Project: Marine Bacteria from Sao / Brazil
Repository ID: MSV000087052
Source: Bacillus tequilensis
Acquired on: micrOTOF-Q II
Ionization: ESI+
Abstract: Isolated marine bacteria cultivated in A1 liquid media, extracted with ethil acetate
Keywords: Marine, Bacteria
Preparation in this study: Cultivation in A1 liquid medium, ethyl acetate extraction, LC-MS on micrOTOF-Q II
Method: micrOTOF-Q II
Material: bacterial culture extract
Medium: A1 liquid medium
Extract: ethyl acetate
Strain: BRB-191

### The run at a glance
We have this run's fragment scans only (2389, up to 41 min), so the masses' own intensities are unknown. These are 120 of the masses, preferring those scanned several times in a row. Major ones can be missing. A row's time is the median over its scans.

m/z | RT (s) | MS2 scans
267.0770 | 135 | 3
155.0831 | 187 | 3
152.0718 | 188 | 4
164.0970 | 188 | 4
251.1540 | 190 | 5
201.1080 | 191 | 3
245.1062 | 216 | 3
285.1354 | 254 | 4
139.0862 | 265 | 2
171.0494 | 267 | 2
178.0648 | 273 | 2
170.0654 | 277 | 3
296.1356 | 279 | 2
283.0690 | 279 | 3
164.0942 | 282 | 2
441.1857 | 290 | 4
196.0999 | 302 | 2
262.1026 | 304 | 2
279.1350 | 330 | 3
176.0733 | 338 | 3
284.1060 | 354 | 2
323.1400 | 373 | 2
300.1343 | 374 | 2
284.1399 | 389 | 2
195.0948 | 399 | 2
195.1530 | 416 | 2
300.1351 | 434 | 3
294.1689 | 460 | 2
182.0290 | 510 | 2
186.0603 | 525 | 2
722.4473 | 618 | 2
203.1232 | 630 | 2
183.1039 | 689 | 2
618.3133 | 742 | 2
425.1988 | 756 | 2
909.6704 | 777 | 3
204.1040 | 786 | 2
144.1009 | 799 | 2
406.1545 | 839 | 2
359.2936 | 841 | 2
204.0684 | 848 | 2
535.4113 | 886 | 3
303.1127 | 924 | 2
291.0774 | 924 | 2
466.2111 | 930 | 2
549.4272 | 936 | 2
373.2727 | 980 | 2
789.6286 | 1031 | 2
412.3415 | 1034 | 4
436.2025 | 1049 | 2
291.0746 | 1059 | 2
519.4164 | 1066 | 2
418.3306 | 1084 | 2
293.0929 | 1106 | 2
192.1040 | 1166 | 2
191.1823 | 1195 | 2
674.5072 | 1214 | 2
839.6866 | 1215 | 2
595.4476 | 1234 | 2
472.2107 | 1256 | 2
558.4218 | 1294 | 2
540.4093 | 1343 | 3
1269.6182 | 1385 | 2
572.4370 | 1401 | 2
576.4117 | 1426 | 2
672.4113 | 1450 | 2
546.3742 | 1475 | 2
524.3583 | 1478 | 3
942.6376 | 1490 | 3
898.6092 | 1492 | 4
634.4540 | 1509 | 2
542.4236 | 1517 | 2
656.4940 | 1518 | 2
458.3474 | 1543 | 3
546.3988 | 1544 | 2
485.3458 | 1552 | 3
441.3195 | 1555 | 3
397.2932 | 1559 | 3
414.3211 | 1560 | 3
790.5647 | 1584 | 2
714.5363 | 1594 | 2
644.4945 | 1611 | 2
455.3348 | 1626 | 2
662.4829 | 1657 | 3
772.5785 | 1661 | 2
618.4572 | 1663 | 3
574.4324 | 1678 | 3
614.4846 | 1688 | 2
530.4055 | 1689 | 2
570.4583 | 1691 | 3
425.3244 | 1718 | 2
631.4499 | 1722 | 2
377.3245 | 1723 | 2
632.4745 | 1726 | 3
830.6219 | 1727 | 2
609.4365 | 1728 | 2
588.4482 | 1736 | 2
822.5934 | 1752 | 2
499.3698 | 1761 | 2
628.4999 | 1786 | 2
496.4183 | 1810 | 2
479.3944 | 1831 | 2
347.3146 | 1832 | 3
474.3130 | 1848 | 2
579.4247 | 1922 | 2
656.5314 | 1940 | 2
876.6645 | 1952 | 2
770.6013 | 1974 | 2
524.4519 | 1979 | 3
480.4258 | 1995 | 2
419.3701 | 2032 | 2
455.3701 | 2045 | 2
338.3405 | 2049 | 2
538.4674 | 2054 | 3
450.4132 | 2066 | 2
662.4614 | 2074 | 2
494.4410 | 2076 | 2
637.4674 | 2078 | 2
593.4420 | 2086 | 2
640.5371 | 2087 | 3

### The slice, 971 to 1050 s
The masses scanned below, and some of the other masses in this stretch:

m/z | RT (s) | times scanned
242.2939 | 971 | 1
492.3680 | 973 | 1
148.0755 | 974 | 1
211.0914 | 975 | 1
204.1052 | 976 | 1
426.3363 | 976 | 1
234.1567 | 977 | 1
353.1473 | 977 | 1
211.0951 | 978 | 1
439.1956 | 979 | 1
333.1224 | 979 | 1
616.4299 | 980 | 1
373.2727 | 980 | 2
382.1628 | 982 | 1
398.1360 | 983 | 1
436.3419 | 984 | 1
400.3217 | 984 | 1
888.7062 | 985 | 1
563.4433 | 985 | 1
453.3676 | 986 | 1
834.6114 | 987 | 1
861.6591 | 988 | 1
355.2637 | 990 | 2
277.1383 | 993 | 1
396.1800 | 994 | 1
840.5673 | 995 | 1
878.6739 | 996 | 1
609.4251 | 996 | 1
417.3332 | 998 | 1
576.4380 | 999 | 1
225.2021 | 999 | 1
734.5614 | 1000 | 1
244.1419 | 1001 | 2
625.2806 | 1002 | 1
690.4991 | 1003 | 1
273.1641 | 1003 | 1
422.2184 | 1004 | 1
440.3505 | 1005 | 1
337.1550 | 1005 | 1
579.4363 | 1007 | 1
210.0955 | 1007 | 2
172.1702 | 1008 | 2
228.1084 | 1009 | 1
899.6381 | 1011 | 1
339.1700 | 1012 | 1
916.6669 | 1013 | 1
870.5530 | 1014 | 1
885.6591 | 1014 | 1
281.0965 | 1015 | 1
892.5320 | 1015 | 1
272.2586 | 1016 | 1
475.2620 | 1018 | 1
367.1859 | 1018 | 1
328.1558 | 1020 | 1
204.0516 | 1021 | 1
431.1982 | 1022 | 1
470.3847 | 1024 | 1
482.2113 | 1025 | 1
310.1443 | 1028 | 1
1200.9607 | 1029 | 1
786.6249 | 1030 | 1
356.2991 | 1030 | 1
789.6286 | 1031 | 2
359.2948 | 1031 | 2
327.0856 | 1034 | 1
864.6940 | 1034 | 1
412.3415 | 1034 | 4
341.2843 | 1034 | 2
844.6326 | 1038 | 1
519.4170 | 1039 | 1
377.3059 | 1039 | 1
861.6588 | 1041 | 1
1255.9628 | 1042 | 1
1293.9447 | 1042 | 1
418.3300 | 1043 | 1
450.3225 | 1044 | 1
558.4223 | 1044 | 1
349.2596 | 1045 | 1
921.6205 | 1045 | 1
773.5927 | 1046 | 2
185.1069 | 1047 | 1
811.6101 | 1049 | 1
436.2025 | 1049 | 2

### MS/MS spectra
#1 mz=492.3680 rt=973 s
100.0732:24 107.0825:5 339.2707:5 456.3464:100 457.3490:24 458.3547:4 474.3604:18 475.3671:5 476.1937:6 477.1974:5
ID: Mass differences fit 2 H2O to 456.3464. Ion C29H50NO5+, likely [M+H]+ of C29H49NO5; structure open. Estimated probability 0.86.
Possible structures for C29H49NO5 [M+H]+ (probability):
- CC(CCC(=O)NCCCCC(=O)O)C1CCC2C3CC(O)C4CC(O)CCC4(C)C3CCC12C (in silico) (0.06)
- Val-UDCA, CC(C)C(NC(=O)CCC(C)C1CCC2C3C(O)CC4CC(O)CCC4(C)C3CCC12C)C(=O)O (0.04)
- none of these (0.90)

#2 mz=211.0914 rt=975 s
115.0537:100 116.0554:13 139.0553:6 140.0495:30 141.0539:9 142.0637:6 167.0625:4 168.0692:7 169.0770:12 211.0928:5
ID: Formula candidates: C10H15N2OS+ 0.51. If right, neutral C10H14N2OS, [M+H]+. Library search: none.

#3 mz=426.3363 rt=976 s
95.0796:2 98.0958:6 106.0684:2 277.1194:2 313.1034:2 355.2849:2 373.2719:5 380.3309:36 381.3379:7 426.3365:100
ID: Mass differences fit CH2O2 to 380.3309. Ion formula probably C28H44NO2+. Estimated probability 0.61.

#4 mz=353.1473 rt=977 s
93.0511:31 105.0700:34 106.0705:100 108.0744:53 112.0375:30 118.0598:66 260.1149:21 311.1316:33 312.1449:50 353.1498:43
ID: Low-mass fragments fit 105.0700 C8H9+. Formula: undetermined. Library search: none.

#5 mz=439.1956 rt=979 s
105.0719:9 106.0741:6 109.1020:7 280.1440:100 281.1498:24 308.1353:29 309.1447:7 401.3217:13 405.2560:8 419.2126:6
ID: Ion C23H27N4O5+, likely [M+H]+ of C23H26N4O5; structure open. This scan alone may not settle the call. Estimated probability 0.75.

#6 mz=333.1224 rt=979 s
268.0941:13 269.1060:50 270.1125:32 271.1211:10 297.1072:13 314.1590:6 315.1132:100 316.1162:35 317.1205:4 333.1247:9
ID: Mass differences fit CH2O2 + H2O to 269.1060. Ion formula probably C20H17N2O3+. Estimated probability 0.58.

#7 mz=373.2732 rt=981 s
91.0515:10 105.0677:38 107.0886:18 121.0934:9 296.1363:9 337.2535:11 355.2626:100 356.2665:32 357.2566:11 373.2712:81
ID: Ion formula C24H37O3+; adduct and structure open. Estimated probability 0.98.

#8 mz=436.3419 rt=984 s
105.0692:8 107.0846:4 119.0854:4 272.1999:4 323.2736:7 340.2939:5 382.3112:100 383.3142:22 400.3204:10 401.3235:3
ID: Ion formula C26H46NO4+; adduct and structure open. Estimated probability 1.00.

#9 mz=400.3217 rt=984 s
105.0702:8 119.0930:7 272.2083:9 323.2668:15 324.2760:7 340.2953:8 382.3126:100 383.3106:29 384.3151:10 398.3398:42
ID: Ion formula probably C26H42NO2+. Possibly formed in the source. Estimated probability 0.62.

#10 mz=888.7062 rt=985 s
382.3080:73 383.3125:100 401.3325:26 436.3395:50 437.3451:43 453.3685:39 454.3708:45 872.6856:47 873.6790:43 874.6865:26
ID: Ion C52H94N3O8+, likely [2M+NH4]+ of C26H45NO4; structure open. This ion alone may not settle the call. Estimated probability 0.92.

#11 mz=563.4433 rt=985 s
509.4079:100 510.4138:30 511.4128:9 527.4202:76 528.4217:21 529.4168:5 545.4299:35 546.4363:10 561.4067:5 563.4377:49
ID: Mass differences fit H2O to 545.4299, 2 H2O to 527.4202, 3 H2O to 509.4079. Ion formula probably C33H59N2O5+. Estimated probability 0.56.

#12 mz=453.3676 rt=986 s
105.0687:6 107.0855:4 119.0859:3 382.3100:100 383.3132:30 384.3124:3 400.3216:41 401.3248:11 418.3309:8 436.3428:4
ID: Appears at about the same time as scan 10, and the two masses fit one molecule, C26H45NO4, as [2M+NH4]+ there and [M+NH4]+ here. So this ion is probably C26H49N2O4+.
Possible structures for C26H45NO4 [M+NH4]+ (probability):
- CCNC(=O)CCC(C)C1CCC2C3C(O)CC4CC(O)CCC4(C)C3CC(O)C12C (0.18)
- CC(N)C(=O)CCC(C)C1CCC2C3C(O)CC4CC(O)CCC4(C)C3CC(O)C12C (0.05)
- CNC(=O)CCCC(C)C1CCC2C3C(O)CC4CC(O)CCC4(C)C3CC(O)C12C (0.04)
- CC(CCC(=O)N(C)C)C1CCC2C3C(O)CC4CC(O)CCC4(C)C3CC(O)C12C (in silico) (0.03)
- none of these (0.70)

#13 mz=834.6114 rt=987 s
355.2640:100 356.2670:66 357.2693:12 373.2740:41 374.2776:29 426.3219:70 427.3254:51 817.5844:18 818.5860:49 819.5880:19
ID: Ion formula C48H84NO10+; adduct and structure open. Estimated probability 0.97.

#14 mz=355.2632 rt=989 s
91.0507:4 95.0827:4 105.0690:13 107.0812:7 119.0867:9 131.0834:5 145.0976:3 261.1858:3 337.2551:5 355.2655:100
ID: Ion formula probably C24H35O2+. Estimated probability 0.61.

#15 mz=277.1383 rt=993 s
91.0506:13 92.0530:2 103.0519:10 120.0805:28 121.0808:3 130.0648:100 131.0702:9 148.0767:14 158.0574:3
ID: Low-mass fragments fit 130.0648 C9H8N+, 120.0805 C8H10N+. Formula candidates: C11H21N2O6+ 0.30. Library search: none.

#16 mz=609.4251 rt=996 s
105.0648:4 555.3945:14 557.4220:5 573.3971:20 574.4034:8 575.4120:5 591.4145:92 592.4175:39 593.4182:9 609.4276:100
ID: Mass differences fit H2O to 591.4145, 2 H2O to 573.3971, 3 H2O to 555.3945. Formula candidates: C37H57N2O5+ 0.65; C32H57N4O7+ 0.09. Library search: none.

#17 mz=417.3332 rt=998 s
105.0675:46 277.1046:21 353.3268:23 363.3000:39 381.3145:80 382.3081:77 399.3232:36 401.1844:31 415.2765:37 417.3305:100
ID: Mass differences fit H2O to 399.3232, 3 H2O to 363.3000. Formula: undetermined. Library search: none.

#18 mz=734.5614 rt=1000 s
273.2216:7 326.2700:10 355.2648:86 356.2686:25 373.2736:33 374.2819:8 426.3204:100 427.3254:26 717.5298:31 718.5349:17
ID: Mass differences fit NH3 to 717.5298. Formula candidates: C43H76NO8+ 0.09. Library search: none.

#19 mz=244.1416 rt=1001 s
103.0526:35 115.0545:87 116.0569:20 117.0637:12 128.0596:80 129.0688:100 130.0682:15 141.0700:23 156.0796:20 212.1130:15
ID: Mass differences fit CH4O to 212.1130. Formula: undetermined. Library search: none.

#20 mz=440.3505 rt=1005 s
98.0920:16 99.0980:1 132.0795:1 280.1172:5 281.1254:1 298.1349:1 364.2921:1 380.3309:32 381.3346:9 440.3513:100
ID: Ion C29H46NO2+, likely [M+H]+ of C29H45NO2; structure open. Estimated probability 0.95.
Possible structures for C29H45NO2 [M+H]+ (probability):
- CC(=O)OC1CCC2(C)C(=CCC3C2CCC2(C)C3CC3C2C(C)C2CCC(C)CN23)C1 (0.10)
- CC(=O)OC1CC2C3CC=C4CC=CCC4(C)C3CCC2(C)C1C(C)C1CCC(C)CN1 (in silico) (0.03)
- none of these (0.87)

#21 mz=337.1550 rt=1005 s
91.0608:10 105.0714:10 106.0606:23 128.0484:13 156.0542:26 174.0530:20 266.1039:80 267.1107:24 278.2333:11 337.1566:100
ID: Ion formula probably C20H21N2O3+. Estimated probability 0.58.

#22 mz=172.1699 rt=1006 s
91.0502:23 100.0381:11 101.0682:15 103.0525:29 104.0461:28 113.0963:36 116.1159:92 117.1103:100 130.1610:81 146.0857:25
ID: Mass differences fit C3H9N to 113.0963. Ion formula probably C10H22NO+. Much of the strong signal is not assigned to this ion.

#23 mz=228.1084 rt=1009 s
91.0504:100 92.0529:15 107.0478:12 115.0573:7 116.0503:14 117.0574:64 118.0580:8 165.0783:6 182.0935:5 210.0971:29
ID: Mass differences fit H2O to 210.0971. Formula: undetermined. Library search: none.

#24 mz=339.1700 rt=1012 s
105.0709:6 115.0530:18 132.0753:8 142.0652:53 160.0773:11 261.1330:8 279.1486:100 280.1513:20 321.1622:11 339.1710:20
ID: Mass differences fit C2H4O2 to 279.1486. Ion C20H23N2O3+, likely [M+H]+ of C20H22N2O3; structure open. Estimated probability 0.84.

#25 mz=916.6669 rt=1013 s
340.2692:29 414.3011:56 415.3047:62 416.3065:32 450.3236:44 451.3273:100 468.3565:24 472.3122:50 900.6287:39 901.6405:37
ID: Ion formula probably C52H90N3O10+. This ion alone may not settle the call. Estimated probability 0.87.

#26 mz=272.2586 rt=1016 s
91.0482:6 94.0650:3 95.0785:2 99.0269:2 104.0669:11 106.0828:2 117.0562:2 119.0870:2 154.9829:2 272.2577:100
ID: Formula: undetermined. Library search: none.

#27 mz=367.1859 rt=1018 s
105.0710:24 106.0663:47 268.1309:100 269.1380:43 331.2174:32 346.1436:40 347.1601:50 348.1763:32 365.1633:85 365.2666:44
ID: Formula: undetermined. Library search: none.

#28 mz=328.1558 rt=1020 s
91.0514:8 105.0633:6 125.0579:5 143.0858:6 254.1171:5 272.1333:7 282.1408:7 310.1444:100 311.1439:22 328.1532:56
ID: Mass differences fit H2O to 310.1444. Ion C19H22NO4+, likely [M+H]+ of C19H21NO4; structure open. Estimated probability 0.81.

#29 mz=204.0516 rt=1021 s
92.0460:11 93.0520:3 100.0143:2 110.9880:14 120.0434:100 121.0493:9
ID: Formula candidates: C7H10NO6+ 0.25. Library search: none.

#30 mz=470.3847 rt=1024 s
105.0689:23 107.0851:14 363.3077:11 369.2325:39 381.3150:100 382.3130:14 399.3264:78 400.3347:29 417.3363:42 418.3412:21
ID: Ion formula probably C27H52NO5+. Estimated probability 0.60.
Possible structures for C27H48O5 [M+NH4]+ (probability):
- 5beta-Bufol, CC(CCCC(C)(O)CO)C1CCC2C3C(O)CC4CC(O)CCC4(C)C3CC(O)C12C (0.15)
- 5b-Cholestane-3a,7a,12a,23R,25-pentol, CC(CC(O)CC(C)(C)O)C1CCC2C3C(O)CC4CC(O)CCC4(C)C3CC(O)C12C (0.10)
- CC(CO)CC(O)CC(C)C1CCC2C3C(O)CC4CC(O)CCC4(C)C3CC(O)C12C (0.03)
- none of these (0.72)

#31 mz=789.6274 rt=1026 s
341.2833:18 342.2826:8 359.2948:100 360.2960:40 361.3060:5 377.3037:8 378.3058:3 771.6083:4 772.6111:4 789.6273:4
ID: Ion formula probably C48H85O8+. Estimated probability 0.88.

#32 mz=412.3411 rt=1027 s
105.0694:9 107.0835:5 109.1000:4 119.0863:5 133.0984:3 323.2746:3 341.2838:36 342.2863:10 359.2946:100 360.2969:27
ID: Level 3: related to the [M+NH4]+ ion of ChenoDeoxyCholic acid, CC(CCC(=O)O)C1CCC2C3C(O)CC4CC(O)CCC4(C)C3CCC12C, with +H2 (+2.0157 Da). That gives C24H42O4 ([M+NH4]+). The scaffold is a hypothesis.

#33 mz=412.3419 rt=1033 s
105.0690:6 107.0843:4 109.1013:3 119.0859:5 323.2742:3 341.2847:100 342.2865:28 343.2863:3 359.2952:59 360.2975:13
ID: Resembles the [M+NH4]+ spectrum of trihydroxycholestanoic acid (CC(CCCC(C)C1CCC2C3C(O)CC4CC(O)CCC4(C)C3CC(O)C12C)C(=O)O, m/z 468.3684); the precursor differs by -C3H4O. Ion C24H46NO4+, neutral C24H42O4. The link is tentative.

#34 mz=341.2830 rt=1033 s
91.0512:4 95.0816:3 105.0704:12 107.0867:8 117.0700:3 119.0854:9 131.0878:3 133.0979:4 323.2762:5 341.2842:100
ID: Ion formula probably C24H37O+. This ion alone may not settle the call. Estimated probability 0.88.

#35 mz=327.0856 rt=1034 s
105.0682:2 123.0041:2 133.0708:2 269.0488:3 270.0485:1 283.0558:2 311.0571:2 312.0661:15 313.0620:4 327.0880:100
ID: Ion C18H15O6+, likely [M+H]+ of C18H14O6; structure open.

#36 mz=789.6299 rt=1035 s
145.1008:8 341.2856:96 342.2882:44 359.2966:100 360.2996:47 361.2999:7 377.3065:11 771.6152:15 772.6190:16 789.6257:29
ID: Appears at about the same time as scan 32, and the two masses fit one molecule, C24H42O4, as [M+NH4]+ there and [2M+H]+ here. The ion is then C48H85O8+.
Possible structures for C24H42O4 [2M+H]+ (probability):
- 5beta-Cholane-3alpha,7alpha,12alpha,24-tetrol, CC(CCCO)C1CCC2C3C(O)CC4CC(O)CCC4(C)C3CC(O)C12C (0.19)
- CC(O)CC(C)C1CCC2C3C(O)CC4CC(O)CCC4(C)C3CC(O)C12C (0.03)
- none of these (0.78)

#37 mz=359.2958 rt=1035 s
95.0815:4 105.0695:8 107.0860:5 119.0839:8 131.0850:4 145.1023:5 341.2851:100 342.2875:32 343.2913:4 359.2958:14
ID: Appears at about the same time as scan 32, and together they fit one molecule, C24H42O4, as [M+NH4]+ there and [M+H-2H2O]+ here. The ion is then C24H39O2+.

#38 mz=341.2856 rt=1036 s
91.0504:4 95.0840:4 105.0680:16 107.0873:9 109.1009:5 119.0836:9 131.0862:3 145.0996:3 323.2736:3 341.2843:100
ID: Ion formula C24H37O+; adduct and structure open. Possibly formed in the source. Estimated probability 0.90.

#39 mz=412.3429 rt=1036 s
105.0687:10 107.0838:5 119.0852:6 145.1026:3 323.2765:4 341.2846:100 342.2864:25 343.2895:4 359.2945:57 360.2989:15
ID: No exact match. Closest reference: trihydroxycholestanoic acid, CC(CCCC(C)C1CCC2C3C(O)CC4CC(O)CCC4(C)C3CC(O)C12C)C(=O)O ([M+NH4]+ 468.3684), shifted by -56.0262 (-C3H4O). That gives C24H42O4 ([M+NH4]+). Treat the relationship as a lead only.

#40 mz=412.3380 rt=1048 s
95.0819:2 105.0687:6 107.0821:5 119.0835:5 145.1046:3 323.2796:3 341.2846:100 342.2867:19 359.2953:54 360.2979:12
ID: Ion C24H46NO4+, likely [M+NH4]+ of C24H42O4; structure open. Estimated probability 0.98. Class: Steroids and steroid derivatives.
Possible structures for C24H42O4 [M+NH4]+ (probability):
- 5beta-Cholane-3alpha,7alpha,12alpha,24-tetrol, CC(CCCO)C1CCC2C3C(O)CC4CC(O)CCC4(C)C3CC(O)C12C (0.22)
- 5beta-Cholane-3alpha,7alpha,23,24-tetrol, CC(CC(O)CO)C1CCC2C3C(O)CC4CC(O)CCC4(C)C3CCC12C (0.03)
- none of these (0.75)

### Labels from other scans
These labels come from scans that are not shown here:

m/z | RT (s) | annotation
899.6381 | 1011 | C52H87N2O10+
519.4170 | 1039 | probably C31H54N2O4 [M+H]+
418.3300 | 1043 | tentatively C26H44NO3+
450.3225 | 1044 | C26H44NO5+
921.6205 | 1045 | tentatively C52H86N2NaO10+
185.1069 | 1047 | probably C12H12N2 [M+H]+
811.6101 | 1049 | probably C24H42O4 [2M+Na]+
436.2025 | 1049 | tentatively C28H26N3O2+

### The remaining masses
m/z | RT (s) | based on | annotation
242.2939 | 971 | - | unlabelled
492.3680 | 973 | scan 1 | probably C29H49NO5 [M+H]+
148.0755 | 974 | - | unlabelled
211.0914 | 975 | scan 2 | unlabelled
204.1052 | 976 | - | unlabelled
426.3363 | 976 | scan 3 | tentatively C28H44NO2+
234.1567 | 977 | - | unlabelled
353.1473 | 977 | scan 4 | unlabelled
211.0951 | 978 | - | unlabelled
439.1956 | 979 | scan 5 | probably C23H26N4O5 [M+H]+
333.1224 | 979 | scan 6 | tentatively C20H17N2O3+
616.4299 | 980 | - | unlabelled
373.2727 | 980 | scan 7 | C24H37O3+
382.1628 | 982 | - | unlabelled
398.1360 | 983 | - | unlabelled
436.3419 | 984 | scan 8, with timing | probably [M+H]+ of the molecule that gives 453.3676 (C26H45NO4)
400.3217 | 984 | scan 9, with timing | probably [M+H-2H2O]+ of the molecule that gives 453.3676 (C26H45NO4)
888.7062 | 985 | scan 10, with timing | probably [2M+NH4]+ of the molecule that gives 453.3676 (C26H45NO4)
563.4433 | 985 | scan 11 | tentatively C33H59N2O5+
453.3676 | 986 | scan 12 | probably C26H45NO4 [M+NH4]+
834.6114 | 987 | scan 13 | C48H84NO10+
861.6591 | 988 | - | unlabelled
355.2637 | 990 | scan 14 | tentatively C24H35O2+
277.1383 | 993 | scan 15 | unlabelled
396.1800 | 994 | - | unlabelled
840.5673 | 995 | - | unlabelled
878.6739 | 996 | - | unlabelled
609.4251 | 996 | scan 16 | unlabelled
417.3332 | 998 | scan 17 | unlabelled
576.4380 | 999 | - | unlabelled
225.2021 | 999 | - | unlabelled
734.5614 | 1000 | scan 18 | unlabelled
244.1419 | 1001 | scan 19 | unlabelled
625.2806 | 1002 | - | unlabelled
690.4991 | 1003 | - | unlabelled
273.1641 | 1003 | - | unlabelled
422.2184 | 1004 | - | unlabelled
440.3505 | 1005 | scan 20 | probably C29H45NO2 [M+H]+
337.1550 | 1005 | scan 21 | tentatively C20H21N2O3+
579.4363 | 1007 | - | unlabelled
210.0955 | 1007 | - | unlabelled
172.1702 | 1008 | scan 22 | tentatively C10H22NO+ (the spectrum may be mixed)
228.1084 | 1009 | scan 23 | unlabelled
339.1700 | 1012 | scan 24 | probably C20H22N2O3 [M+H]+
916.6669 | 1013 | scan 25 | tentatively C52H90N3O10+
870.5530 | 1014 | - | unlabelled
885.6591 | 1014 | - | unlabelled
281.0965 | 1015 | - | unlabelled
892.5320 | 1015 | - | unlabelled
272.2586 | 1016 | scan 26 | unlabelled
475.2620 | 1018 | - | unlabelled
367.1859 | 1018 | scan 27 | unlabelled
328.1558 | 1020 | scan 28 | probably C19H21NO4 [M+H]+
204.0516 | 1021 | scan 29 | unlabelled
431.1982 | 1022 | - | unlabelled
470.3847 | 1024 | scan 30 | tentatively C27H52NO5+
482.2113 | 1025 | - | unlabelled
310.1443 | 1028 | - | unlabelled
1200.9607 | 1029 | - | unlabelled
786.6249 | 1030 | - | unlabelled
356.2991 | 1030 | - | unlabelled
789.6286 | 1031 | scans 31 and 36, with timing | probably [2M+H]+ of the molecule that gives 412.3415 (C24H42O4)
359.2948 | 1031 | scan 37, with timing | probably [M+H-2H2O]+ of the molecule that gives 412.3415 (C24H42O4)
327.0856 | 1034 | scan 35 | probably C18H14O6 [M+H]+
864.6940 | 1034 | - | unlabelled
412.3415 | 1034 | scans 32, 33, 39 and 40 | probably C24H42O4 [M+NH4]+
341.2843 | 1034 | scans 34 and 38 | tentatively C24H37O+
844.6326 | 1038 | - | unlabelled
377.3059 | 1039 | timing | probably [M+H-H2O]+ of the molecule that gives 412.3415 (C24H42O4)
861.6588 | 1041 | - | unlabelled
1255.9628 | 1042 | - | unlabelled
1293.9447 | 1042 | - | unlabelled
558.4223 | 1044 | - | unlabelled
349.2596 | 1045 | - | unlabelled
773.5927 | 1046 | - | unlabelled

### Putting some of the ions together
- At 986 s, 4 masses probably come from one molecule, C26H45NO4: 453.3676 [M+NH4]+, 436.3419 [M+H]+, 400.3217 [M+H-2H2O]+ and 888.7062 [2M+NH4]+.
- At 1034 s, 4 masses probably come from one molecule, C24H42O4: 412.3415 [M+NH4]+, 377.3059 [M+H-H2O]+, 359.2948 [M+H-2H2O]+ and 789.6286 [2M+H]+.